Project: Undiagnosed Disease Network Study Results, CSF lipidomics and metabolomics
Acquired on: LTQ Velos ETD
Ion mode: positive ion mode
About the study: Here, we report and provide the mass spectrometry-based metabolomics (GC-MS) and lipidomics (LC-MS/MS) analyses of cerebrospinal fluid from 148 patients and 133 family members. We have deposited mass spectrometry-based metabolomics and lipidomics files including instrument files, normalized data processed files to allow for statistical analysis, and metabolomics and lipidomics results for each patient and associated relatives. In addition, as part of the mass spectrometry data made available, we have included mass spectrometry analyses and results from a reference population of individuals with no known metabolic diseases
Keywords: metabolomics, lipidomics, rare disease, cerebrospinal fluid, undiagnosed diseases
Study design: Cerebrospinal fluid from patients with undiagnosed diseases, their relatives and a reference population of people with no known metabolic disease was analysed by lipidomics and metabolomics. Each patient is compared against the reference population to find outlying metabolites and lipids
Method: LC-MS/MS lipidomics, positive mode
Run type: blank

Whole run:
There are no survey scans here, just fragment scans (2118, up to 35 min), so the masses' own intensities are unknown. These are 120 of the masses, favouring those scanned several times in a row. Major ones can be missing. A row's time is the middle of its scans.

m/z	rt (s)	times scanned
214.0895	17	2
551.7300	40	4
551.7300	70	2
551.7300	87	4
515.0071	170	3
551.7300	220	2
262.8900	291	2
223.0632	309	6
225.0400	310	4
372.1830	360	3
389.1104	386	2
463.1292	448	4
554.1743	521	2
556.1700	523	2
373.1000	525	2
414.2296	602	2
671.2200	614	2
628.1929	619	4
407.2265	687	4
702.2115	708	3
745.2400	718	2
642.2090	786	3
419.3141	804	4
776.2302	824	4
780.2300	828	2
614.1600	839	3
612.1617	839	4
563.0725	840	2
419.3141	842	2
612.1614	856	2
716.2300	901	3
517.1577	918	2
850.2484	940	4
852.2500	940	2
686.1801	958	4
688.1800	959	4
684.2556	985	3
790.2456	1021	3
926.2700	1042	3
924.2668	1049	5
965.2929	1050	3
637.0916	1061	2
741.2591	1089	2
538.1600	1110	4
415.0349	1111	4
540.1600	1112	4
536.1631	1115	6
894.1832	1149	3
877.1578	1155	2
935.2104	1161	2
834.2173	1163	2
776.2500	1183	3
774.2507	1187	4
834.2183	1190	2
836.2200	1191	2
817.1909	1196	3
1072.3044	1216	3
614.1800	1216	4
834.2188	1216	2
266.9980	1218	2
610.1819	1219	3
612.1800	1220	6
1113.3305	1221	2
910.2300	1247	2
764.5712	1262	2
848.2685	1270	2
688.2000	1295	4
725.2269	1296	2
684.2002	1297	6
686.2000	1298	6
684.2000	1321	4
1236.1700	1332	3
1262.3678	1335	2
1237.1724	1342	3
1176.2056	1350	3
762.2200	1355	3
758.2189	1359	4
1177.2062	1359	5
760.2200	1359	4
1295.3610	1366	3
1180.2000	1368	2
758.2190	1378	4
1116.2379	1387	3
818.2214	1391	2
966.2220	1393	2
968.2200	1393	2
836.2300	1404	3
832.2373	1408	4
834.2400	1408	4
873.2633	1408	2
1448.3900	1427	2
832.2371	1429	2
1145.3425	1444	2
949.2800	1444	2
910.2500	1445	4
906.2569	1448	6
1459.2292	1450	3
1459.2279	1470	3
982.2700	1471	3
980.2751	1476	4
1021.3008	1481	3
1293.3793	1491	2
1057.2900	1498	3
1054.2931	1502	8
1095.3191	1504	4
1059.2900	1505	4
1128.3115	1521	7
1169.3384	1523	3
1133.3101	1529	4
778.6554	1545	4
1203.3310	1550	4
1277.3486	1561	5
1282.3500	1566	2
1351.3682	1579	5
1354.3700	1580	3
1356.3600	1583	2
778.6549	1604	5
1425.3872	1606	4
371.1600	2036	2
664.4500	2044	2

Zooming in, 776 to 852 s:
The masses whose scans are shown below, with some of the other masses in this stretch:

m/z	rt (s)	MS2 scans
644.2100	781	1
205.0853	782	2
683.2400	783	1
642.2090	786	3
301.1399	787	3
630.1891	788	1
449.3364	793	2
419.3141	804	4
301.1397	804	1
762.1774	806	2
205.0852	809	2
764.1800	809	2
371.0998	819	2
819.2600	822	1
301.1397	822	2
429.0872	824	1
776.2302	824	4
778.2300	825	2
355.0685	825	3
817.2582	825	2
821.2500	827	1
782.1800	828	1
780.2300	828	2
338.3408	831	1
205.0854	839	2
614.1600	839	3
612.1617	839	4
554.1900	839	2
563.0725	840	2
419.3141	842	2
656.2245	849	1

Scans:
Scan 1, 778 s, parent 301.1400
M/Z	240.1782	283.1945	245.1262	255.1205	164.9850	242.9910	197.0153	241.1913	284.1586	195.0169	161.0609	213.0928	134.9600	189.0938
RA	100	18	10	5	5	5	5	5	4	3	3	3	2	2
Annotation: Ion formula probably C16H22NaO4+. This scan alone may not settle the call.

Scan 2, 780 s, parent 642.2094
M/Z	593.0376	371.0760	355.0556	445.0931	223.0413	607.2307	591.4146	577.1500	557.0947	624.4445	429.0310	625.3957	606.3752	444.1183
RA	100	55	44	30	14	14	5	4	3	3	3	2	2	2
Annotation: Reads as siloxane background ion. This scan alone may not settle the call. (p = 0.93)

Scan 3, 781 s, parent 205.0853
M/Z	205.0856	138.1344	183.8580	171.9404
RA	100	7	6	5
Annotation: Ion formula probably C12H13O3+. This scan alone may not settle the call.

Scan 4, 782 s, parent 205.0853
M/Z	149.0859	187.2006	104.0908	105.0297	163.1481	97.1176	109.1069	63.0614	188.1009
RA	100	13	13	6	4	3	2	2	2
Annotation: Ion formula probably C12H13O3+. This scan alone may not settle the call. Much of the strong signal is not assigned to this ion.

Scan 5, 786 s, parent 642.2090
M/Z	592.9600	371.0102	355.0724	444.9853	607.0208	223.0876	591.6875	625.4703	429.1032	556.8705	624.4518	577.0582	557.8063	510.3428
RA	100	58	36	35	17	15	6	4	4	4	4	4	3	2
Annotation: Reads as siloxane background ion. This scan alone may not settle the call. (p = 0.93)

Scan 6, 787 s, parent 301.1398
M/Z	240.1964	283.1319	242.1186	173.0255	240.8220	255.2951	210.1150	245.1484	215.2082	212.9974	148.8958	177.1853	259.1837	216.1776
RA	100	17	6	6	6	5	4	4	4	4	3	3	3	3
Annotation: Ion formula probably C16H22NaO4+. This scan alone may not settle the call.

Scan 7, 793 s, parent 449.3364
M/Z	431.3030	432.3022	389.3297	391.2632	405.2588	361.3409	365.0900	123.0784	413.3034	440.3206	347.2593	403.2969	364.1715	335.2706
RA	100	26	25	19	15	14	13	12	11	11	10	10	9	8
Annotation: Ion formula probably C26H45N2O4+. This scan alone may not settle the call. (p = 0.62).
Peak assignments: 403.2969 C24H39N2O3+ (loss of C2H6O) | 347.2593 C22H35O3+ | 335.2706 C20H35N2O2+

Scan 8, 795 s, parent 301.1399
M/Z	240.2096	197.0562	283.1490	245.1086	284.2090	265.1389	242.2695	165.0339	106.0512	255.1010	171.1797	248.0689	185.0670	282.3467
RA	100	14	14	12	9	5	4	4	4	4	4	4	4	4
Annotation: Ion formula C16H22NaO4+; adduct and structure open. Another ion of the same compound would help confirm this.

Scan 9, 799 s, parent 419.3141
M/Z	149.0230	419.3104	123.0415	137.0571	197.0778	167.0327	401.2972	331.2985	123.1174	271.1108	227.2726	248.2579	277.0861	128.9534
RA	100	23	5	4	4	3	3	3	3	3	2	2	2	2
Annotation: Tentatively Diisononyl phthalate, CC(C)CCCCCCOC(=O)c1ccccc1C(=O)OCCCCCCC(C)C or a related isomer (C26H42O4, [M+H]+). (p = 0.61). Likely class: Benzene and substituted derivatives.
Peak assignments: 149.0230 C8H5O3+

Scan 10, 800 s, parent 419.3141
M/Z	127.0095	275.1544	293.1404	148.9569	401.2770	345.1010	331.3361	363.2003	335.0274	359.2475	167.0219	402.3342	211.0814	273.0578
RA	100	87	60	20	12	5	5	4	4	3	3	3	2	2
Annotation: Ion formula C26H43O4+; adduct and structure open. This scan alone may not settle the call. Much of the strong signal is not assigned to this ion.

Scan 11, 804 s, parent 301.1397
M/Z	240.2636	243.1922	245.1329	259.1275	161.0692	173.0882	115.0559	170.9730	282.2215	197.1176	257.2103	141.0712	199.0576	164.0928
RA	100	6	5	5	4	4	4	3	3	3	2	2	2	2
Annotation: Ion formula C16H22NaO4+; adduct and structure open. Another ion of the same compound would help confirm this.

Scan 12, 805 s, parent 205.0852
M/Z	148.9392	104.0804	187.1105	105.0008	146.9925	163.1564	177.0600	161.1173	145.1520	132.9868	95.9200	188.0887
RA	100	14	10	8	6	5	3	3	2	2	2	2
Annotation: Ion formula probably C12H13O3+. This scan alone may not settle the call. Much of the strong signal is not assigned to this ion.

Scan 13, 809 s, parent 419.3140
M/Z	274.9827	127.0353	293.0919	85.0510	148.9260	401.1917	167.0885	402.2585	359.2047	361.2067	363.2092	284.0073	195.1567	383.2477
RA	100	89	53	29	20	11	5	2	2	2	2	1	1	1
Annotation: Ion formula probably C26H43O4+. This scan alone may not settle the call. Much of the strong signal is not assigned to this ion.

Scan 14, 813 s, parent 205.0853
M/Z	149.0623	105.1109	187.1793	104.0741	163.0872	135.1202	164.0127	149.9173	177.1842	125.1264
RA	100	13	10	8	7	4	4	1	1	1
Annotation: Ion formula probably C12H13O3+. This scan alone may not settle the call. Much of the strong signal is not assigned to this ion.

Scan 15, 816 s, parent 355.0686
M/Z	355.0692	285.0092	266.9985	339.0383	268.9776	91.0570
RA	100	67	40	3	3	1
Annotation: Reads as siloxane background ion. (p = 0.95)

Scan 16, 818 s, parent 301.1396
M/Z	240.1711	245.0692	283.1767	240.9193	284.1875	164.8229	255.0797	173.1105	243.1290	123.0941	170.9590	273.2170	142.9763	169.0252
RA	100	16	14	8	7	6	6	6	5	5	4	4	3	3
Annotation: Ion formula C16H22NaO4+; adduct and structure open. Another ion of the same compound would help confirm this.

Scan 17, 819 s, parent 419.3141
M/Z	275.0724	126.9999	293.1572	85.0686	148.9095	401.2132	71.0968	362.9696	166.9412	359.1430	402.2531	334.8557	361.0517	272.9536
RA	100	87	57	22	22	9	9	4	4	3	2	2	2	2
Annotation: Ion formula probably C26H43O4+. This scan alone may not settle the call. Much of the strong signal is not assigned to this ion.

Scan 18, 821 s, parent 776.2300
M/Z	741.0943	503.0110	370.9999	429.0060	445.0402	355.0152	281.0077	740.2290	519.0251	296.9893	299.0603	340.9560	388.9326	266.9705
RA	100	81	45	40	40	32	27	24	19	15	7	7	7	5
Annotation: Reads as siloxane background ion. This scan alone may not settle the call. (p = 0.93)

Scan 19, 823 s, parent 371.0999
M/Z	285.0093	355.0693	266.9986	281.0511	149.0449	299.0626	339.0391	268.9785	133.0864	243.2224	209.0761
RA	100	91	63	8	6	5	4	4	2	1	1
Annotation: Reads as siloxane background ion. This scan alone may not settle the call. (p = 0.88)

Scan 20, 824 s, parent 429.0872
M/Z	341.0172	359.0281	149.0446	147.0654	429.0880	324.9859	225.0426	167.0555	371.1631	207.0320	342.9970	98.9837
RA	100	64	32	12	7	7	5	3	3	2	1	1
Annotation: Reads as siloxane background ion. (p = 0.95)

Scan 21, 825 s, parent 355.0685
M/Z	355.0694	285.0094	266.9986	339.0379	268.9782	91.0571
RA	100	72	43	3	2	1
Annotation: Reads as siloxane background ion. (p = 0.95)

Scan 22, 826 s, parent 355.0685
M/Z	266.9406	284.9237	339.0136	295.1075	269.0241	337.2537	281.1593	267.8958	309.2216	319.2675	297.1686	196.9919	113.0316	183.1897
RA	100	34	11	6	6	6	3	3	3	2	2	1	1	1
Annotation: Reads as inorganic or metal-containing ion. (p = 0.80)

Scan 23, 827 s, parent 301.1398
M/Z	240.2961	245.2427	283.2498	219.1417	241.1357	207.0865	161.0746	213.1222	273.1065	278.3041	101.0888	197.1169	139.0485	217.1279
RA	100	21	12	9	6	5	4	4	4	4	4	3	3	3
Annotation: Ion formula probably C16H22NaO4+. Another ion of the same compound would help confirm this.

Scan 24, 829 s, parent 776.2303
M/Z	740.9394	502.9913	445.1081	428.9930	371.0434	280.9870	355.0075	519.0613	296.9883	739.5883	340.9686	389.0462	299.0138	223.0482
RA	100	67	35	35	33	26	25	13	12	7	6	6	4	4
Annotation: Reads as siloxane background ion. This scan alone may not settle the call. (p = 0.93)

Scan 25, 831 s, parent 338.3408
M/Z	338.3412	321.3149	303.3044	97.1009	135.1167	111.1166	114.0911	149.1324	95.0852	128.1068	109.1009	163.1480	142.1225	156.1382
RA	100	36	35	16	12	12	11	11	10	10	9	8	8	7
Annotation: Tentatively the lipid FA 22:1 amide (C22H43NO, [M+H]+). (p = 0.59).
Peak assignments: 338.3412 precursor | 321.3149 C22H41O+ (loss of NH3) | 303.3044 C22H39+ (loss of H2O + NH3) | 163.1480 C12H19+ | 156.1382 C9H18NO+ | 149.1324 C11H17+ | 142.1225 C8H16NO+ | 135.1167 C10H15+ | 128.1068 C7H14NO+ | 114.0911 C6H12NO+ | 111.1166 C8H15+ | 109.1009 C8H13+ | 97.1009 C7H13+ | 95.0852 C7H11+

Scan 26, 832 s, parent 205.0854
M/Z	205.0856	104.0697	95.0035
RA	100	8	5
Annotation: Ion formula C12H13O3+; adduct and structure open. This scan alone may not settle the call.

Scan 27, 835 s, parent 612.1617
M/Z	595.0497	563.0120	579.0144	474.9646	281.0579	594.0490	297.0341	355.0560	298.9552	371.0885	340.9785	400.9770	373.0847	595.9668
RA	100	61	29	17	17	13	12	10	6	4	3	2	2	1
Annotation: Reads as siloxane background ion. This scan alone may not settle the call. (p = 0.93)

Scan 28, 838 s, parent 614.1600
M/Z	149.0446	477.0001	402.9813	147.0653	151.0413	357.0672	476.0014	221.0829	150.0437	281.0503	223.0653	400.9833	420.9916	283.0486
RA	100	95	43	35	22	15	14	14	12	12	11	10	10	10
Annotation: Reads as siloxane background ion. (p = 0.95)

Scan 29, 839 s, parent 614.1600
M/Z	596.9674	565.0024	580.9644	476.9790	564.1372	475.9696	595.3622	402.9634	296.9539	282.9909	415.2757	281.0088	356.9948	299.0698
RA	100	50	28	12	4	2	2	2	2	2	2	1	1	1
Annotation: Reads as siloxane background ion. This scan alone may not settle the call. (p = 0.93)

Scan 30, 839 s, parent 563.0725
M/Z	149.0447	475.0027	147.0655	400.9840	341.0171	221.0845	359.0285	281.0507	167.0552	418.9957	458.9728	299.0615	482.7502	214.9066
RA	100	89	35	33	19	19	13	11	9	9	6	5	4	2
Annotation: Reads as siloxane background ion. (p = 0.95)

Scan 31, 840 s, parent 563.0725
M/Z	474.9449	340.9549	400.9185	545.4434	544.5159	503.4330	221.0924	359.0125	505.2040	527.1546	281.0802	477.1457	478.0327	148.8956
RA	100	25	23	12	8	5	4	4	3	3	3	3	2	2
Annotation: Reads as siloxane background ion. This scan alone may not settle the call. (p = 0.93)

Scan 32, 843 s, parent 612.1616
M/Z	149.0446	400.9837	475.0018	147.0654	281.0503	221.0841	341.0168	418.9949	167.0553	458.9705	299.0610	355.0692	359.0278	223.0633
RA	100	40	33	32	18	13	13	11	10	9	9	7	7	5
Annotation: Reads as siloxane background ion. (p = 0.95)

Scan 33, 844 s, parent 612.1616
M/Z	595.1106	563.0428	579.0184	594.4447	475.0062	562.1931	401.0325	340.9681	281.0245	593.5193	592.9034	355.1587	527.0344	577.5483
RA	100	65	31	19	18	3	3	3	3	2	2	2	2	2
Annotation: Reads as siloxane background ion. This scan alone may not settle the call. (p = 0.93)

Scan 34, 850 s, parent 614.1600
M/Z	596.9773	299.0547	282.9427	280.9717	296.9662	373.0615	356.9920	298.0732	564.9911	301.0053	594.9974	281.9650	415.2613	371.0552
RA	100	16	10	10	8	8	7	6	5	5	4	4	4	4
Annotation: Reads as siloxane background ion. This scan alone may not settle the call. (p = 0.93)

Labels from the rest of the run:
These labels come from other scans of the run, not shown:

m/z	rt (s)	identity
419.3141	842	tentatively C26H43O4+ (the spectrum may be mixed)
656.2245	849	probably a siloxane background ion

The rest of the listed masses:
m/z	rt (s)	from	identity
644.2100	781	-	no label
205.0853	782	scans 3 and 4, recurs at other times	tentatively C12H13O3+ (perhaps background, or a peak's tail)
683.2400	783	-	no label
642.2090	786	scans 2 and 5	probably a siloxane background ion
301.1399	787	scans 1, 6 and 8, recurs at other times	tentatively C16H22NaO4+ (perhaps background, or a peak's tail)
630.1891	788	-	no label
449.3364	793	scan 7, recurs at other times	tentatively C26H45N2O4+ (perhaps background, or a peak's tail)
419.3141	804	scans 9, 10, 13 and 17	tentatively Diisononyl phthalate or an isomer, C26H42O4 [M+H]+, usually a lab contaminant
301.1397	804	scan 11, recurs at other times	probably C16H22NaO4+ (perhaps background, or a peak's tail)
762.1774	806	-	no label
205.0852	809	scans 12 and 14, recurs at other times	tentatively C12H13O3+ (the spectrum may be mixed) (perhaps background, or a peak's tail)
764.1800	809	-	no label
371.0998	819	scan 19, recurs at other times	probably a siloxane background ion (perhaps background, or a peak's tail)
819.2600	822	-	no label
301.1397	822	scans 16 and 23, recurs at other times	probably C16H22NaO4+ (perhaps background, or a peak's tail)
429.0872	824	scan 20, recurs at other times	probably a siloxane background ion (perhaps background, or a peak's tail)
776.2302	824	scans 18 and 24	probably a siloxane background ion
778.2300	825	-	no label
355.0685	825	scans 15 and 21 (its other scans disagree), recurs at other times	probably a siloxane background ion (perhaps background, or a peak's tail)
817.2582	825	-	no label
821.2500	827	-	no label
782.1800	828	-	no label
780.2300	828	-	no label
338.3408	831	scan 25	tentatively FA 22:1 amide, C22H43NO [M+H]+, usually a lab contaminant
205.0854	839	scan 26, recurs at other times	probably C12H13O3+ (perhaps background, or a peak's tail)
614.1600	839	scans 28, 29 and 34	probably a siloxane background ion
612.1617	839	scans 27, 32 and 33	probably a siloxane background ion
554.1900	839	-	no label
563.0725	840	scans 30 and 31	probably a siloxane background ion